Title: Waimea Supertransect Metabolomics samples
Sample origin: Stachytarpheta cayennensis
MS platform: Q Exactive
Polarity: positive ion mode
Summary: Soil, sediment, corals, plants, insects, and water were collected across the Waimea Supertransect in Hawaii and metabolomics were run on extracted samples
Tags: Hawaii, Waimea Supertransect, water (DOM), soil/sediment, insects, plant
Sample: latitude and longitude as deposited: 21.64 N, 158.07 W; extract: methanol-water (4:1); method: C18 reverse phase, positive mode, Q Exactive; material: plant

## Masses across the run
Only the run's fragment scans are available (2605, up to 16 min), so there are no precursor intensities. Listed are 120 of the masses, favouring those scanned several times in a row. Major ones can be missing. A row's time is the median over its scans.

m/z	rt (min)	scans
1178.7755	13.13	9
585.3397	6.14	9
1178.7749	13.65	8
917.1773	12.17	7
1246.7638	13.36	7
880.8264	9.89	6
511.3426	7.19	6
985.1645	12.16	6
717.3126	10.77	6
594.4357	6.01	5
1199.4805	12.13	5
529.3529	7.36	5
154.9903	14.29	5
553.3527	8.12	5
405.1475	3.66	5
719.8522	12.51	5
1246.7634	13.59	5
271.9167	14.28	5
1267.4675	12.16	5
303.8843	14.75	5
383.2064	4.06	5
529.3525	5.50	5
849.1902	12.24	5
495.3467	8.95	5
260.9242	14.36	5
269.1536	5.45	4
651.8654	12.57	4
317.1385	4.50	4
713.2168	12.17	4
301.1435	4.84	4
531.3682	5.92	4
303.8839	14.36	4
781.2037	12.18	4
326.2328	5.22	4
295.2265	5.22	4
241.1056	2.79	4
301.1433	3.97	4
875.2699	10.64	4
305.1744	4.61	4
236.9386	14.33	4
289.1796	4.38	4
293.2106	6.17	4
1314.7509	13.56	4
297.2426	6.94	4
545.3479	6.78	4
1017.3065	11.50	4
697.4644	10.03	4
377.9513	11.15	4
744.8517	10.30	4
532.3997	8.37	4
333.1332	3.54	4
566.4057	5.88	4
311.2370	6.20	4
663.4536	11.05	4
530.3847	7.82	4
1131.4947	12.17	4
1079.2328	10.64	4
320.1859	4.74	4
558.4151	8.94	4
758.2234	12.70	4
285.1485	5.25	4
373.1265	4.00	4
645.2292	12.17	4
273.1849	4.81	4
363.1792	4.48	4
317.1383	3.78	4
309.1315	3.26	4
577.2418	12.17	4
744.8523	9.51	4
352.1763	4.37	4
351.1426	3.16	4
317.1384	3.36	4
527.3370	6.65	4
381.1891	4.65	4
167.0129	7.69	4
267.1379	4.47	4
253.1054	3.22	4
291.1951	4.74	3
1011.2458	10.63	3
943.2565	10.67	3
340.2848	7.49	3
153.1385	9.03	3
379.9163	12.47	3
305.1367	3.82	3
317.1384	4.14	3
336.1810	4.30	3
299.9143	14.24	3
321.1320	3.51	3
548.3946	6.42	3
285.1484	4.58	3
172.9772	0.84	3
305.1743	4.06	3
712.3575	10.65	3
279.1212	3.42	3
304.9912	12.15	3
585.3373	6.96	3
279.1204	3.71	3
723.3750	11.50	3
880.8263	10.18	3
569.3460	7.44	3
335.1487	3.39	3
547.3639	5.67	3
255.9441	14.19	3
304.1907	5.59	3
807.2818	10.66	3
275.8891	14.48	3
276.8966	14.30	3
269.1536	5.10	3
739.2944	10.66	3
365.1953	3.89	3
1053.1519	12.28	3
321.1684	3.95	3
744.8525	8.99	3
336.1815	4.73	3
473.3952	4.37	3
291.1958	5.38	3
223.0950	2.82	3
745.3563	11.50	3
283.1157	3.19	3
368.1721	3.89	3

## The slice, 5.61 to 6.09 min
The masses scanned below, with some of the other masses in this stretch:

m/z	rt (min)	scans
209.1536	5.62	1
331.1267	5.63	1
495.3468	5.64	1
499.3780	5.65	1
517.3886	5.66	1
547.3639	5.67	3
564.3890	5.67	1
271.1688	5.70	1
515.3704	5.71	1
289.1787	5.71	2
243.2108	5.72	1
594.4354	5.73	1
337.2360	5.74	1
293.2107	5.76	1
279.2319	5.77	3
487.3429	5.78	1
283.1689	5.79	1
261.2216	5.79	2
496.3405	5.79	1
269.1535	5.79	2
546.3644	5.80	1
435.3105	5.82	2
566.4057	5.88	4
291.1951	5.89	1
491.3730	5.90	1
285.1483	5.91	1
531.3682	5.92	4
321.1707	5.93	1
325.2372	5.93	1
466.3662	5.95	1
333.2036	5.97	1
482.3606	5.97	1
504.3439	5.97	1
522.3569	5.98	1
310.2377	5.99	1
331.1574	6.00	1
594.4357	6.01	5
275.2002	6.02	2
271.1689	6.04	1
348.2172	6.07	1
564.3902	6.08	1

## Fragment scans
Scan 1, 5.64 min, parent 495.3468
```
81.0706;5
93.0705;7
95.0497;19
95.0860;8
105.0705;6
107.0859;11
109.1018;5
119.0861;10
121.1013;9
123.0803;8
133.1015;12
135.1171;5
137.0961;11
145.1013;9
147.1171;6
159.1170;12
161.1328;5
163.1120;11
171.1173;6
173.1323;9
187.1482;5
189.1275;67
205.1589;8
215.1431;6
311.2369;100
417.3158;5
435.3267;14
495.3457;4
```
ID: Ion formula C32H47O4+; adduct and structure open. (p = 0.99).
Peaks: 495.3457 C32H47O4+ precursor; 435.3267 C30H43O2+ (loss of C2H4O2); 417.3158 C30H41O+ (loss of C2H6O3); 311.2369 C22H31O+; 215.1431 C15H19O+; 205.1589 C14H21O+; 189.1275 C13H17O+; 187.1482 C14H19+; 173.1323 C13H17+; 171.1173 C13H15+; 163.1120 C11H15O+; 161.1328 C12H17+; 159.1170 C12H15+; 147.1171 C11H15+; 145.1013 C11H13+; 137.0961 C9H13O+; 135.1171 C10H15+; 133.1015 C10H13+; 123.0803 C8H11O+; 121.1013 C9H13+; 119.0861 C9H11+; 109.1018 C8H13+; 107.0859 C8H11+; 105.0705 C8H9+; 95.0860 C7H11+; 95.0497 C6H7O+; 93.0705 C7H9+; 81.0706 C6H9+

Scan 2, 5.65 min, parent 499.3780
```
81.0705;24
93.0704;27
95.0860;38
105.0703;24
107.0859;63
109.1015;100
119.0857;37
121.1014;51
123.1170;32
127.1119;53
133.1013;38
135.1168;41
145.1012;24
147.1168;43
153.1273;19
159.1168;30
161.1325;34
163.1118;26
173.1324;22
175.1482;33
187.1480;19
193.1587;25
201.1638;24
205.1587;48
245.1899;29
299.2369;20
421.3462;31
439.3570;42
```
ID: Ion formula C32H51O4+; adduct and structure open. (p = 1.00). Class: Prenol lipids.
Peaks: 439.3570 C30H47O2+ (loss of C2H4O2); 421.3462 C30H45O+ (loss of C2H6O3); 299.2369 C21H31O+; 245.1899 C17H25O+; 205.1587 C14H21O+; 201.1638 C15H21+; 193.1587 C13H21O+; 187.1480 C14H19+; 175.1482 C13H19+; 173.1324 C13H17+; 163.1118 C11H15O+; 161.1325 C12H17+; 159.1168 C12H15+; 153.1273 C10H17O+; 147.1168 C11H15+; 145.1012 C11H13+; 135.1168 C10H15+; 133.1013 C10H13+; 127.1119 C8H15O+; 123.1170 C9H15+; 121.1014 C9H13+; 119.0857 C9H11+; 109.1015 C8H13+; 107.0859 C8H11+; 105.0703 C8H9+; 95.0860 C7H11+; 93.0704 C7H9+; 81.0705 C6H9+

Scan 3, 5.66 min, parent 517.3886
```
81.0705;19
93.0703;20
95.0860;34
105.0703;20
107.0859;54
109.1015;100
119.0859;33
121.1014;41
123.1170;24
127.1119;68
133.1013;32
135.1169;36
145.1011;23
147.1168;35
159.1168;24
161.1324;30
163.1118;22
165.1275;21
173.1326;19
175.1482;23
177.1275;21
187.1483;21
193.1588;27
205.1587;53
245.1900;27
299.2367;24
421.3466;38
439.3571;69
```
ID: Best ion formula, uncertain: C32H53O5+. (p = 0.77).
Peaks: 439.3571 C30H47O2+ (loss of C2H6O3); 421.3466 C30H45O+; 299.2367 C21H31O+; 245.1900 C17H25O+; 205.1587 C14H21O+; 193.1588 C13H21O+; 187.1483 C14H19+; 177.1275 C12H17O+; 175.1482 C13H19+; 173.1326 C13H17+; 165.1275 C11H17O+; 163.1118 C11H15O+; 161.1324 C12H17+; 159.1168 C12H15+; 147.1168 C11H15+; 145.1011 C11H13+; 135.1169 C10H15+; 133.1013 C10H13+; 127.1119 C8H15O+; 123.1170 C9H15+; 121.1014 C9H13+; 119.0859 C9H11+; 109.1015 C8H13+; 107.0859 C8H11+; 105.0703 C8H9+; 95.0860 C7H11+; 93.0703 C7H9+; 81.0705 C6H9+

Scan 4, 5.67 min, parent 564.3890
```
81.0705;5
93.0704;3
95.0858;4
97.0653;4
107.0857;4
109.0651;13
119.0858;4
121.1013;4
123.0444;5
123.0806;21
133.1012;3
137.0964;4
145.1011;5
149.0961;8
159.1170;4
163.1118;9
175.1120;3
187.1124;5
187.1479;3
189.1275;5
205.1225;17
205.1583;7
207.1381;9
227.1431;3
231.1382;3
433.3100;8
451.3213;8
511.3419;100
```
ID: Best ion formula, uncertain: C32H54NO7+. (p = 0.82).
Peaks: 511.3419 C32H47O5+ (loss of 2 H2O + NH3); 451.3213 C30H43O3+; 433.3100 C30H41O2+; 207.1381 C13H19O2+; 205.1583 C14H21O+; 205.1225 C13H17O2+; 189.1275 C13H17O+; 187.1124 C13H15O+; 163.1118 C11H15O+; 159.1170 C12H15+; 149.0961 C10H13O+; 145.1011 C11H13+; 137.0964 C9H13O+; 123.0806 C8H11O+; 123.0444 C7H7O2+; 109.0651 C7H9O+; 107.0857 C8H11+; 81.0705 C6H9+

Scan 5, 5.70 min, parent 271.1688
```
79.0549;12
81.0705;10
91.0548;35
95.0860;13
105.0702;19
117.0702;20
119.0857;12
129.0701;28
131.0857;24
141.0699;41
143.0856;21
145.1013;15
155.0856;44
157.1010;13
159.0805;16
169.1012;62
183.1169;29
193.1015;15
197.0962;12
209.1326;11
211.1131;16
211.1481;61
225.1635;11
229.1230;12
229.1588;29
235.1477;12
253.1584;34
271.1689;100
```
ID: Ion formula C18H23O2+; adduct and structure open. (p = 1.00).
Peaks: 271.1689 C18H23O2+ precursor; 253.1584 C18H21O+ (loss of H2O); 235.1477 C18H19+ (loss of 2 H2O); 229.1588 C16H21O+ (loss of C2H2O); 229.1230 C15H17O2+ (loss of C3H6); 225.1635 C17H21+ (loss of CH2O2); 211.1481 C16H19+ (loss of C2H4O2); 211.1131 C15H15O+ (loss of C3H8O); 209.1326 C16H17+ (loss of C2H6O2); 197.0962 C14H13O+ (loss of C4H10O); 193.1015 C15H13+; 183.1169 C14H15+ (loss of C4H8O2); 169.1012 C13H13+; 159.0805 C11H11O+; 157.1010 C12H13+; 155.0856 C12H11+; 145.1013 C11H13+; 143.0856 C11H11+; 141.0699 C11H9+; 131.0857 C10H11+; 129.0701 C10H9+; 119.0857 C9H11+; 117.0702 C9H9+; 105.0702 C8H9+; 95.0860 C7H11+; 91.0548 C7H7+; 81.0705 C6H9+; 79.0549 C6H7+

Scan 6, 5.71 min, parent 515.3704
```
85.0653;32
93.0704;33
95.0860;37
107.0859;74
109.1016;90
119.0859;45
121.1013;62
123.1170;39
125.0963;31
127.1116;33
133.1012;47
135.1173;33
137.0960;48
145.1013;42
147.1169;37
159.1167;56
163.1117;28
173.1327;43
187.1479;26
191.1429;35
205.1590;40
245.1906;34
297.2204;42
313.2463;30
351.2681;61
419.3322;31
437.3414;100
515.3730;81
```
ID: Likely formula C32H50O5 ([M+H]+, ion C32H51O5+). (p = 0.77).
Peaks: 515.3730 C32H51O5+ precursor; 437.3414 C30H45O2+ (loss of C2H6O3); 419.3322 C30H43O+; 351.2681 C25H35O+; 245.1906 C17H25O+; 205.1590 C14H21O+; 191.1429 C13H19O+; 187.1479 C14H19+; 173.1327 C13H17+; 163.1117 C11H15O+; 159.1167 C12H15+; 147.1169 C11H15+; 145.1013 C11H13+; 137.0960 C9H13O+; 135.1173 C10H15+; 133.1012 C10H13+; 127.1116 C8H15O+; 125.0963 C8H13O+; 123.1170 C9H15+; 121.1013 C9H13+; 119.0859 C9H11+; 109.1016 C8H13+; 107.0859 C8H11+; 95.0860 C7H11+; 93.0704 C7H9+; 85.0653 C5H9O+

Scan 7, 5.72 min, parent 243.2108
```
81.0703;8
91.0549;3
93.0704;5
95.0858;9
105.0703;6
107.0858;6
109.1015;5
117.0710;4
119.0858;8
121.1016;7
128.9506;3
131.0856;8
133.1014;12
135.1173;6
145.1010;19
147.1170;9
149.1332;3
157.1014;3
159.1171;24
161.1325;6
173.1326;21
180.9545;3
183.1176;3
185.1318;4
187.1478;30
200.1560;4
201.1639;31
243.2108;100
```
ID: Ion formula C18H27+; adduct and structure open. (p = 1.00).
Peaks: 243.2108 C18H27+ precursor; 201.1639 C15H21+ (loss of C3H6); 200.1560 C15H20+•; 187.1478 C14H19+ (loss of C4H8); 173.1326 C13H17+ (loss of C5H10); 161.1325 C12H17+ (loss of C6H10); 159.1171 C12H15+ (loss of C6H12); 157.1014 C12H13+ (loss of C6H14); 149.1332 C11H17+ (loss of C7H10); 147.1170 C11H15+ (loss of C7H12); 145.1010 C11H13+ (loss of C7H14); 135.1173 C10H15+; 133.1014 C10H13+; 131.0856 C10H11+; 121.1016 C9H13+; 119.0858 C9H11+; 117.0710 C9H9+; 109.1015 C8H13+; 107.0858 C8H11+; 105.0703 C8H9+; 95.0858 C7H11+; 93.0704 C7H9+; 91.0549 C7H7+; 81.0703 C6H9+

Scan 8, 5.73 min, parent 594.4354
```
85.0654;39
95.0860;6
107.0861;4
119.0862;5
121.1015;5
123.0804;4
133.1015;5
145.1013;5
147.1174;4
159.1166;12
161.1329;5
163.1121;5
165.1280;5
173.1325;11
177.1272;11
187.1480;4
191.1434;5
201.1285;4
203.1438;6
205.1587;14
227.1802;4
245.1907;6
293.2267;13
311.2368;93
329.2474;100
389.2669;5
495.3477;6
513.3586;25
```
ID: Likely formula C34H56O7 ([M+NH4]+, ion C34H60NO7+). (p = 0.85).
Peaks: 513.3586 C32H49O5+; 495.3477 C32H47O4+; 329.2474 C22H33O2+; 311.2368 C22H31O+; 293.2267 C22H29+; 245.1907 C17H25O+; 227.1802 C17H23+; 205.1587 C14H21O+; 203.1438 C14H19O+; 201.1285 C14H17O+; 191.1434 C13H19O+; 187.1480 C14H19+; 177.1272 C12H17O+; 173.1325 C13H17+; 165.1280 C11H17O+; 163.1121 C11H15O+; 161.1329 C12H17+; 159.1166 C12H15+; 147.1174 C11H15+; 145.1013 C11H13+; 133.1015 C10H13+; 123.0804 C8H11O+; 121.1015 C9H13+; 119.0862 C9H11+; 107.0861 C8H11+; 95.0860 C7H11+; 85.0654 C5H9O+

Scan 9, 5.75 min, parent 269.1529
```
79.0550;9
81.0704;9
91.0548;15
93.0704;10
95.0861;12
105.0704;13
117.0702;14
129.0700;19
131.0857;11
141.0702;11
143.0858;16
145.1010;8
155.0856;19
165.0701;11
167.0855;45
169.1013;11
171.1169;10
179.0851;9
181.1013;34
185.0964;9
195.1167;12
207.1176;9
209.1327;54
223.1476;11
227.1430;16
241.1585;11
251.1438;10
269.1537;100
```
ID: Ion formula C18H21O2+; adduct and structure open. (p = 1.00).
Peaks: 269.1537 C18H21O2+ precursor; 251.1438 C18H19O+ (loss of H2O); 241.1585 C17H21O+ (loss of CO); 227.1430 C16H19O+ (loss of C2H2O); 223.1476 C17H19+ (loss of CH2O2); 209.1327 C16H17+ (loss of C2H4O2); 207.1176 C16H15+ (loss of C2H6O2); 195.1167 C15H15+ (loss of C3H6O2); 185.0964 C13H13O+ (loss of C5H8O); 181.1013 C14H13+ (loss of C4H8O2); 179.0851 C14H11+ (loss of C4H10O2); 171.1169 C13H15+ (loss of C5H6O2); 169.1013 C13H13+; 167.0855 C13H11+; 165.0701 C13H9+; 155.0856 C12H11+; 145.1010 C11H13+; 143.0858 C11H11+; 141.0702 C11H9+; 131.0857 C10H11+; 129.0700 C10H9+; 117.0702 C9H9+; 105.0704 C8H9+; 95.0861 C7H11+; 93.0704 C7H9+; 91.0548 C7H7+; 81.0704 C6H9+; 79.0550 C6H7+

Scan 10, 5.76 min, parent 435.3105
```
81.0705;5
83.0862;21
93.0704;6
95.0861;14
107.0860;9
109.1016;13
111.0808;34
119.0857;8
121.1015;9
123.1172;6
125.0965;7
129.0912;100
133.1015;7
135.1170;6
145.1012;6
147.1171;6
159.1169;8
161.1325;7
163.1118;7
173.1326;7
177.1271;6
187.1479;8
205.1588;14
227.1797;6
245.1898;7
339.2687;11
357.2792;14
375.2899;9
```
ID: Ion formula C26H43O5+; adduct and structure open. (p = 0.95).
Peaks: 375.2899 C24H39O3+ (loss of C2H4O2); 357.2792 C24H37O2+ (loss of C2H6O3); 339.2687 C24H35O+; 245.1898 C17H25O+; 227.1797 C17H23+; 205.1588 C14H21O+; 187.1479 C14H19+; 177.1271 C12H17O+; 173.1326 C13H17+; 163.1118 C11H15O+; 161.1325 C12H17+; 159.1169 C12H15+; 147.1171 C11H15+; 145.1012 C11H13+; 135.1170 C10H15+; 133.1015 C10H13+; 129.0912 C7H13O2+; 125.0965 C8H13O+; 123.1172 C9H15+; 121.1015 C9H13+; 119.0857 C9H11+; 111.0808 C7H11O+; 109.1016 C8H13+; 107.0860 C8H11+; 95.0861 C7H11+; 93.0704 C7H9+; 83.0862 C6H11+; 81.0705 C6H9+

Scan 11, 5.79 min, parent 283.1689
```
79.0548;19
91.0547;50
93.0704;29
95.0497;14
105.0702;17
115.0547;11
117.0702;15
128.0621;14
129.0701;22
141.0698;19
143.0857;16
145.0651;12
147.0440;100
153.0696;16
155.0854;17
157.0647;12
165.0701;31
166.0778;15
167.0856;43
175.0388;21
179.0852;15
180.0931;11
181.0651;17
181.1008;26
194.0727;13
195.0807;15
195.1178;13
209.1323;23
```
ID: Ion formula C19H23O2+; adduct and structure open. (p = 1.00).
Peaks: 209.1323 C16H17+ (loss of C3H6O2); 195.1178 C15H15+ (loss of C4H8O2); 195.0807 C14H11O+ (loss of C5H12O); 194.0727 C14H10O+•; 181.1008 C14H13+; 181.0651 C13H9O+; 180.0931 C14H12+•; 179.0852 C14H11+; 167.0856 C13H11+; 166.0778 C13H10+•; 165.0701 C13H9+; 157.0647 C11H9O+; 155.0854 C12H11+; 153.0696 C12H9+; 147.0440 C9H7O2+; 145.0651 C10H9O+; 143.0857 C11H11+; 141.0698 C11H9+; 129.0701 C10H9+; 128.0621 C10H8+•; 117.0702 C9H9+; 115.0547 C9H7+; 105.0702 C8H9+; 95.0497 C6H7O+; 93.0704 C7H9+; 91.0547 C7H7+; 79.0548 C6H7+

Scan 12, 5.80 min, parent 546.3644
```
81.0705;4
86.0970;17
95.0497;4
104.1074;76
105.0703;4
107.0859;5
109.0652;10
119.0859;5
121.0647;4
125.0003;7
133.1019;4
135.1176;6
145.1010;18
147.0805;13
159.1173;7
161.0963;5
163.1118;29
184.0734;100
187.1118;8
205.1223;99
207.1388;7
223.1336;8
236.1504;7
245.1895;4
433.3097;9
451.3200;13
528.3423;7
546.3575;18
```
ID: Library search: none. No formula scored well. Small ions: 159.1173 C12H15+, 145.1010 C11H13+, 135.1176 C10H15+, 119.0859 C9H11+, 109.0652 C7H9O+, 104.1074 C5H14NO+, 86.0970 C5H12N+.

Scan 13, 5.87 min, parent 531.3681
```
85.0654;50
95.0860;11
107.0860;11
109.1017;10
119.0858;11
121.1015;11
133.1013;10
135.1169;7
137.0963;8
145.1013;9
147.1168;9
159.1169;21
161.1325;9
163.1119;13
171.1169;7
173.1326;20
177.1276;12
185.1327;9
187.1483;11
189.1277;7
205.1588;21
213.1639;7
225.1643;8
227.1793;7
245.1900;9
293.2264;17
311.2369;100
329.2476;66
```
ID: Best ion formula, uncertain: C32H51O6+. (p = 0.77).
Peaks: 329.2476 C22H33O2+; 311.2369 C22H31O+; 293.2264 C22H29+; 245.1900 C17H25O+; 227.1793 C17H23+; 225.1643 C17H21+; 213.1639 C16H21+; 205.1588 C14H21O+; 189.1277 C13H17O+; 187.1483 C14H19+; 185.1327 C14H17+; 177.1276 C12H17O+; 173.1326 C13H17+; 171.1169 C13H15+; 163.1119 C11H15O+; 161.1325 C12H17+; 159.1169 C12H15+; 147.1168 C11H15+; 145.1013 C11H13+; 137.0963 C9H13O+; 135.1169 C10H15+; 133.1013 C10H13+; 121.1015 C9H13+; 119.0858 C9H11+; 109.1017 C8H13+; 107.0860 C8H11+; 95.0860 C7H11+; 85.0654 C5H9O+

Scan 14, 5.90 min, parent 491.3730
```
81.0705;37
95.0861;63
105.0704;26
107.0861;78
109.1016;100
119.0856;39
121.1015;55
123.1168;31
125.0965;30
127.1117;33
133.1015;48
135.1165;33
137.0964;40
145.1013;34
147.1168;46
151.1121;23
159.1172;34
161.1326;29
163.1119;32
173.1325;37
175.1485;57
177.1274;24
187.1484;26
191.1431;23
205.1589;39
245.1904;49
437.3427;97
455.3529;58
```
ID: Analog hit: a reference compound | CC1CC(C(O)C(C)(C)O)OC2CC3(C)C4(C)CCC5C(C)(C)C(=O)CCC5(C)C4CCC3(O)C12O | [M+H-H2O]+ | delta +2.0157 | +H2. That gives C30H51O5+. The formula is firmer than the structure.
Peaks: 455.3529 C30H47O3+ (loss of 2 H2O); 205.1589 C14H21O+; 187.1484 C14H19+; 177.1274 C12H17O+; 175.1485 C13H19+; 173.1325 C13H17+; 163.1119 C11H15O+; 161.1326 C12H17+; 159.1172 C12H15+; 151.1121 C10H15O+; 147.1168 C11H15+; 145.1013 C11H13+; 135.1165 C10H15+; 133.1015 C10H13+; 127.1117 C8H15O+; 125.0965 C8H13O+; 123.1168 C9H15+; 121.1015 C9H13+; 119.0856 C9H11+; 109.1016 C8H13+; 107.0861 C8H11+; 105.0704 C8H9+; 95.0861 C7H11+; 81.0705 C6H9+

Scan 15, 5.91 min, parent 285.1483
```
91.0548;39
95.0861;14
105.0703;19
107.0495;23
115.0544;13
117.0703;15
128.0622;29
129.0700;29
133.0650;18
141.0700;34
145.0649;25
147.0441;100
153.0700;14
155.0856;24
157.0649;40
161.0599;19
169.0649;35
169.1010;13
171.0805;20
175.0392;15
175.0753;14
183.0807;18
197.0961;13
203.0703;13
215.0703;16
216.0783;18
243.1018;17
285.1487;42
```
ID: Ion formula C18H21O3+; adduct and structure open. (p = 0.93).
Peaks: 285.1487 C18H21O3+ precursor; 243.1018 C15H15O3+ (loss of C3H6); 216.0783 C13H12O3+•; 215.0703 C13H11O3+ (loss of C5H10); 203.0703 C12H11O3+ (loss of C6H10); 197.0961 C14H13O+ (loss of C4H8O2); 183.0807 C13H11O+; 175.0753 C11H11O2+; 175.0392 C10H7O3+; 171.0805 C12H11O+; 169.1010 C13H13+; 169.0649 C12H9O+; 161.0599 C10H9O2+; 157.0649 C11H9O+; 155.0856 C12H11+; 153.0700 C12H9+; 147.0441 C9H7O2+; 145.0649 C10H9O+; 141.0700 C11H9+; 133.0650 C9H9O+; 129.0700 C10H9+; 128.0622 C10H8+•; 117.0703 C9H9+; 115.0544 C9H7+; 107.0495 C7H7O+; 105.0703 C8H9+; 95.0861 C7H11+; 91.0548 C7H7+

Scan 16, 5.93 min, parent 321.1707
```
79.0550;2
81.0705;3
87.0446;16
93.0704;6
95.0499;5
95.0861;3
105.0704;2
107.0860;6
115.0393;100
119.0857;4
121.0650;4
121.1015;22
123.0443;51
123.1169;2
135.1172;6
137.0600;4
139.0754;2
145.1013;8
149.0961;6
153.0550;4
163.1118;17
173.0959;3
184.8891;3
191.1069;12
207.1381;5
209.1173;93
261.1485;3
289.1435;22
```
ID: Best ion formula, uncertain: C18H25O5+. (p = 0.67).
Peaks: 289.1435 C17H21O4+ (loss of CH4O); 209.1173 C12H17O3+; 207.1381 C13H19O2+; 191.1069 C12H15O2+; 163.1118 C11H15O+; 153.0550 C8H9O3+; 149.0961 C10H13O+; 145.1013 C11H13+; 135.1172 C10H15+; 123.0443 C7H7O2+; 121.1015 C9H13+; 121.0650 C8H9O+; 115.0393 C5H7O3+; 107.0860 C8H11+; 95.0499 C6H7O+; 93.0704 C7H9+; 87.0446 C4H7O2+

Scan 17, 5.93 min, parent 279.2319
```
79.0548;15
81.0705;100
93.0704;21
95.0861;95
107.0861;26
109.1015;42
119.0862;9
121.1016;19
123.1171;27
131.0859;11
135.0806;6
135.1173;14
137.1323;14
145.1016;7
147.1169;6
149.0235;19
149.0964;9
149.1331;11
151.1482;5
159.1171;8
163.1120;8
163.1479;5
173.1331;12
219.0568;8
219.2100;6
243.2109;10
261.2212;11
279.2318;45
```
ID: Likely the lipid FA 18:3 (C18H30O2, [M+H]+). (p = 0.83).
Peaks: 279.2318 C18H31O2+ precursor; 261.2212 C18H29O+ (loss of H2O); 243.2109 C18H27+ (loss of 2 H2O); 163.1479 C12H19+; 163.1120 C11H15O+; 151.1482 C11H19+; 149.1331 C11H17+; 149.0964 C10H13O+; 147.1169 C11H15+; 145.1016 C11H13+; 137.1323 C10H17+; 135.1173 C10H15+; 135.0806 C9H11O+; 131.0859 C10H11+; 123.1171 C9H15+; 121.1016 C9H13+; 119.0862 C9H11+; 109.1015 C8H13+; 107.0861 C8H11+; 95.0861 C7H11+; 93.0704 C7H9+; 81.0705 C6H9+; 79.0548 C6H7+

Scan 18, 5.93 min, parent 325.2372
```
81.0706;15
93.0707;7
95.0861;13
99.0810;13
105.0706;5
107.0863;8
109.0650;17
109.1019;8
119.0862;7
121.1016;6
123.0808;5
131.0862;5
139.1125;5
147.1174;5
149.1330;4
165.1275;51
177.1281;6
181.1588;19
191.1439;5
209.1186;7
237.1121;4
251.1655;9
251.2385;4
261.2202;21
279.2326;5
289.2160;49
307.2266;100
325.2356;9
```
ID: Likely formula C19H32O4 ([M+H]+, ion C19H33O4+). (p = 0.94).
Peaks: 325.2356 C19H33O4+ precursor; 307.2266 C19H31O3+ (loss of H2O); 289.2160 C19H29O2+ (loss of 2 H2O); 279.2326 C18H31O2+ (loss of CH2O2); 251.2385 C17H31O+ (loss of C2H2O3); 251.1655 C15H23O3+ (loss of C4H10O); 209.1186 C12H17O3+; 191.1439 C13H19O+; 181.1588 C12H21O+; 177.1281 C12H17O+; 165.1275 C11H17O+; 149.1330 C11H17+; 147.1174 C11H15+; 139.1125 C9H15O+; 131.0862 C10H11+; 123.0808 C8H11O+; 121.1016 C9H13+; 119.0862 C9H11+; 109.1019 C8H13+; 109.0650 C7H9O+; 107.0863 C8H11+; 105.0706 C8H9+; 99.0810 C6H11O+; 95.0861 C7H11+; 93.0707 C7H9+; 81.0706 C6H9+

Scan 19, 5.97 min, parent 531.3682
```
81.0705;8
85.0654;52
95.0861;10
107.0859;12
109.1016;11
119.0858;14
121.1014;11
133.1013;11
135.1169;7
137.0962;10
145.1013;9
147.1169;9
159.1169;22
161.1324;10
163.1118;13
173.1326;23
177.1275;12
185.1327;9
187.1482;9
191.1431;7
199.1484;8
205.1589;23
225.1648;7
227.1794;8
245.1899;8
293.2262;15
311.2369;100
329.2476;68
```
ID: Best ion formula, uncertain: C32H51O6+. (p = 0.77).
Peaks: 329.2476 C22H33O2+; 311.2369 C22H31O+; 293.2262 C22H29+; 245.1899 C17H25O+; 227.1794 C17H23+; 225.1648 C17H21+; 205.1589 C14H21O+; 199.1484 C15H19+; 191.1431 C13H19O+; 187.1482 C14H19+; 185.1327 C14H17+; 177.1275 C12H17O+; 173.1326 C13H17+; 163.1118 C11H15O+; 161.1324 C12H17+; 159.1169 C12H15+; 147.1169 C11H15+; 145.1013 C11H13+; 137.0962 C9H13O+; 135.1169 C10H15+; 133.1013 C10H13+; 121.1014 C9H13+; 119.0858 C9H11+; 109.1016 C8H13+; 107.0859 C8H11+; 95.0861 C7H11+; 85.0654 C5H9O+; 81.0705 C6H9+

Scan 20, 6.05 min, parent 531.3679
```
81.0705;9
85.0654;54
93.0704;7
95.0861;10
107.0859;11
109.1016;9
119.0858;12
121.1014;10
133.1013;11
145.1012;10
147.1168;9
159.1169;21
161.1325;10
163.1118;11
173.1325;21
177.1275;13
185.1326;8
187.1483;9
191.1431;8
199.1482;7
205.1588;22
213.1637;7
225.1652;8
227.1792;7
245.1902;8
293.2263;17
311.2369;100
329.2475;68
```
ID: Best ion formula, uncertain: C32H51O6+. (p = 0.77).
Peaks: 329.2475 C22H33O2+; 311.2369 C22H31O+; 293.2263 C22H29+; 245.1902 C17H25O+; 227.1792 C17H23+; 225.1652 C17H21+; 213.1637 C16H21+; 205.1588 C14H21O+; 199.1482 C15H19+; 191.1431 C13H19O+; 187.1483 C14H19+; 185.1326 C14H17+; 177.1275 C12H17O+; 173.1325 C13H17+; 163.1118 C11H15O+; 161.1325 C12H17+; 159.1169 C12H15+; 147.1168 C11H15+; 145.1012 C11H13+; 133.1013 C10H13+; 121.1014 C9H13+; 119.0858 C9H11+; 109.1016 C8H13+; 107.0859 C8H11+; 95.0861 C7H11+; 93.0704 C7H9+; 85.0654 C5H9O+; 81.0705 C6H9+

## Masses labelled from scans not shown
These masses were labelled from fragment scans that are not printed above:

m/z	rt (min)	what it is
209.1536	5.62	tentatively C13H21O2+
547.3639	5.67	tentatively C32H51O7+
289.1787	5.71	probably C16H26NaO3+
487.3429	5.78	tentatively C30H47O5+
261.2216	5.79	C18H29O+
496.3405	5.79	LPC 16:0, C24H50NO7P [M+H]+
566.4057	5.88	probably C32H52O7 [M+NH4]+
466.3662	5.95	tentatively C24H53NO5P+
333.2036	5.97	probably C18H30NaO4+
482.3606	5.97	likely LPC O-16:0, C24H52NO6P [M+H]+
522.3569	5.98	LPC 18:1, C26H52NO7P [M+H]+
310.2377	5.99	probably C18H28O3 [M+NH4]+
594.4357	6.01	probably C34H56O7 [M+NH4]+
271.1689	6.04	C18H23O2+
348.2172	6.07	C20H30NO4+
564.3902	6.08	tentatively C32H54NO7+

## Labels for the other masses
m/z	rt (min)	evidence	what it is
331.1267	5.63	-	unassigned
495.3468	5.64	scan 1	C32H47O4+
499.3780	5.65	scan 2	C32H51O4+
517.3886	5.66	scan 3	tentatively C32H53O5+
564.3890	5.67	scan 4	tentatively C32H54NO7+
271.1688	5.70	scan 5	C18H23O2+
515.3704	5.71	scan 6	probably C32H50O5 [M+H]+
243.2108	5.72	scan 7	C18H27+
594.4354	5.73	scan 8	probably C34H56O7 [M+NH4]+
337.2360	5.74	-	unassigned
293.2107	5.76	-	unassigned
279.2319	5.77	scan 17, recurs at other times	likely FA 18:3, C18H30O2 [M+H]+ (perhaps background, or a peak's tail)
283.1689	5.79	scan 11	C19H23O2+
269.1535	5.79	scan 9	C18H21O2+
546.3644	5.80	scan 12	unassigned
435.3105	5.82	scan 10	C26H43O5+
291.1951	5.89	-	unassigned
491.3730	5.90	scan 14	C30H51O5+
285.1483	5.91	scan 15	C18H21O3+
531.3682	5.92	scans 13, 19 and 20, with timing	probably [M+H-H2O]+ of the molecule that gives 566.4057 (C32H52O7)
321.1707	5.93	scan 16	tentatively C18H25O5+
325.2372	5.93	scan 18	probably C19H32O4 [M+H]+
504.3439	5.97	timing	probably [M+Na]+ of the molecule that gives 482.3606 (likely LPC O-16:0)
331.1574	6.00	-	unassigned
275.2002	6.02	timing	probably [M+H-H2O]+ of the molecule that gives 310.2377 (C18H28O3)

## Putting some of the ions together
- At 5.88 min, 2 masses probably come from one molecule, C32H52O7: 566.4057 [M+NH4]+ and 531.3682 [M+H-H2O]+.
- At 5.97 min, 2 masses probably come from one molecule, likely LPC O-16:0 (C24H52NO6P): 482.3606 [M+H]+ and 504.3439 [M+Na]+.
- At 5.99 min, 2 masses probably come from one molecule, C18H28O3: 310.2377 [M+NH4]+ and 275.2002 [M+H-H2O]+.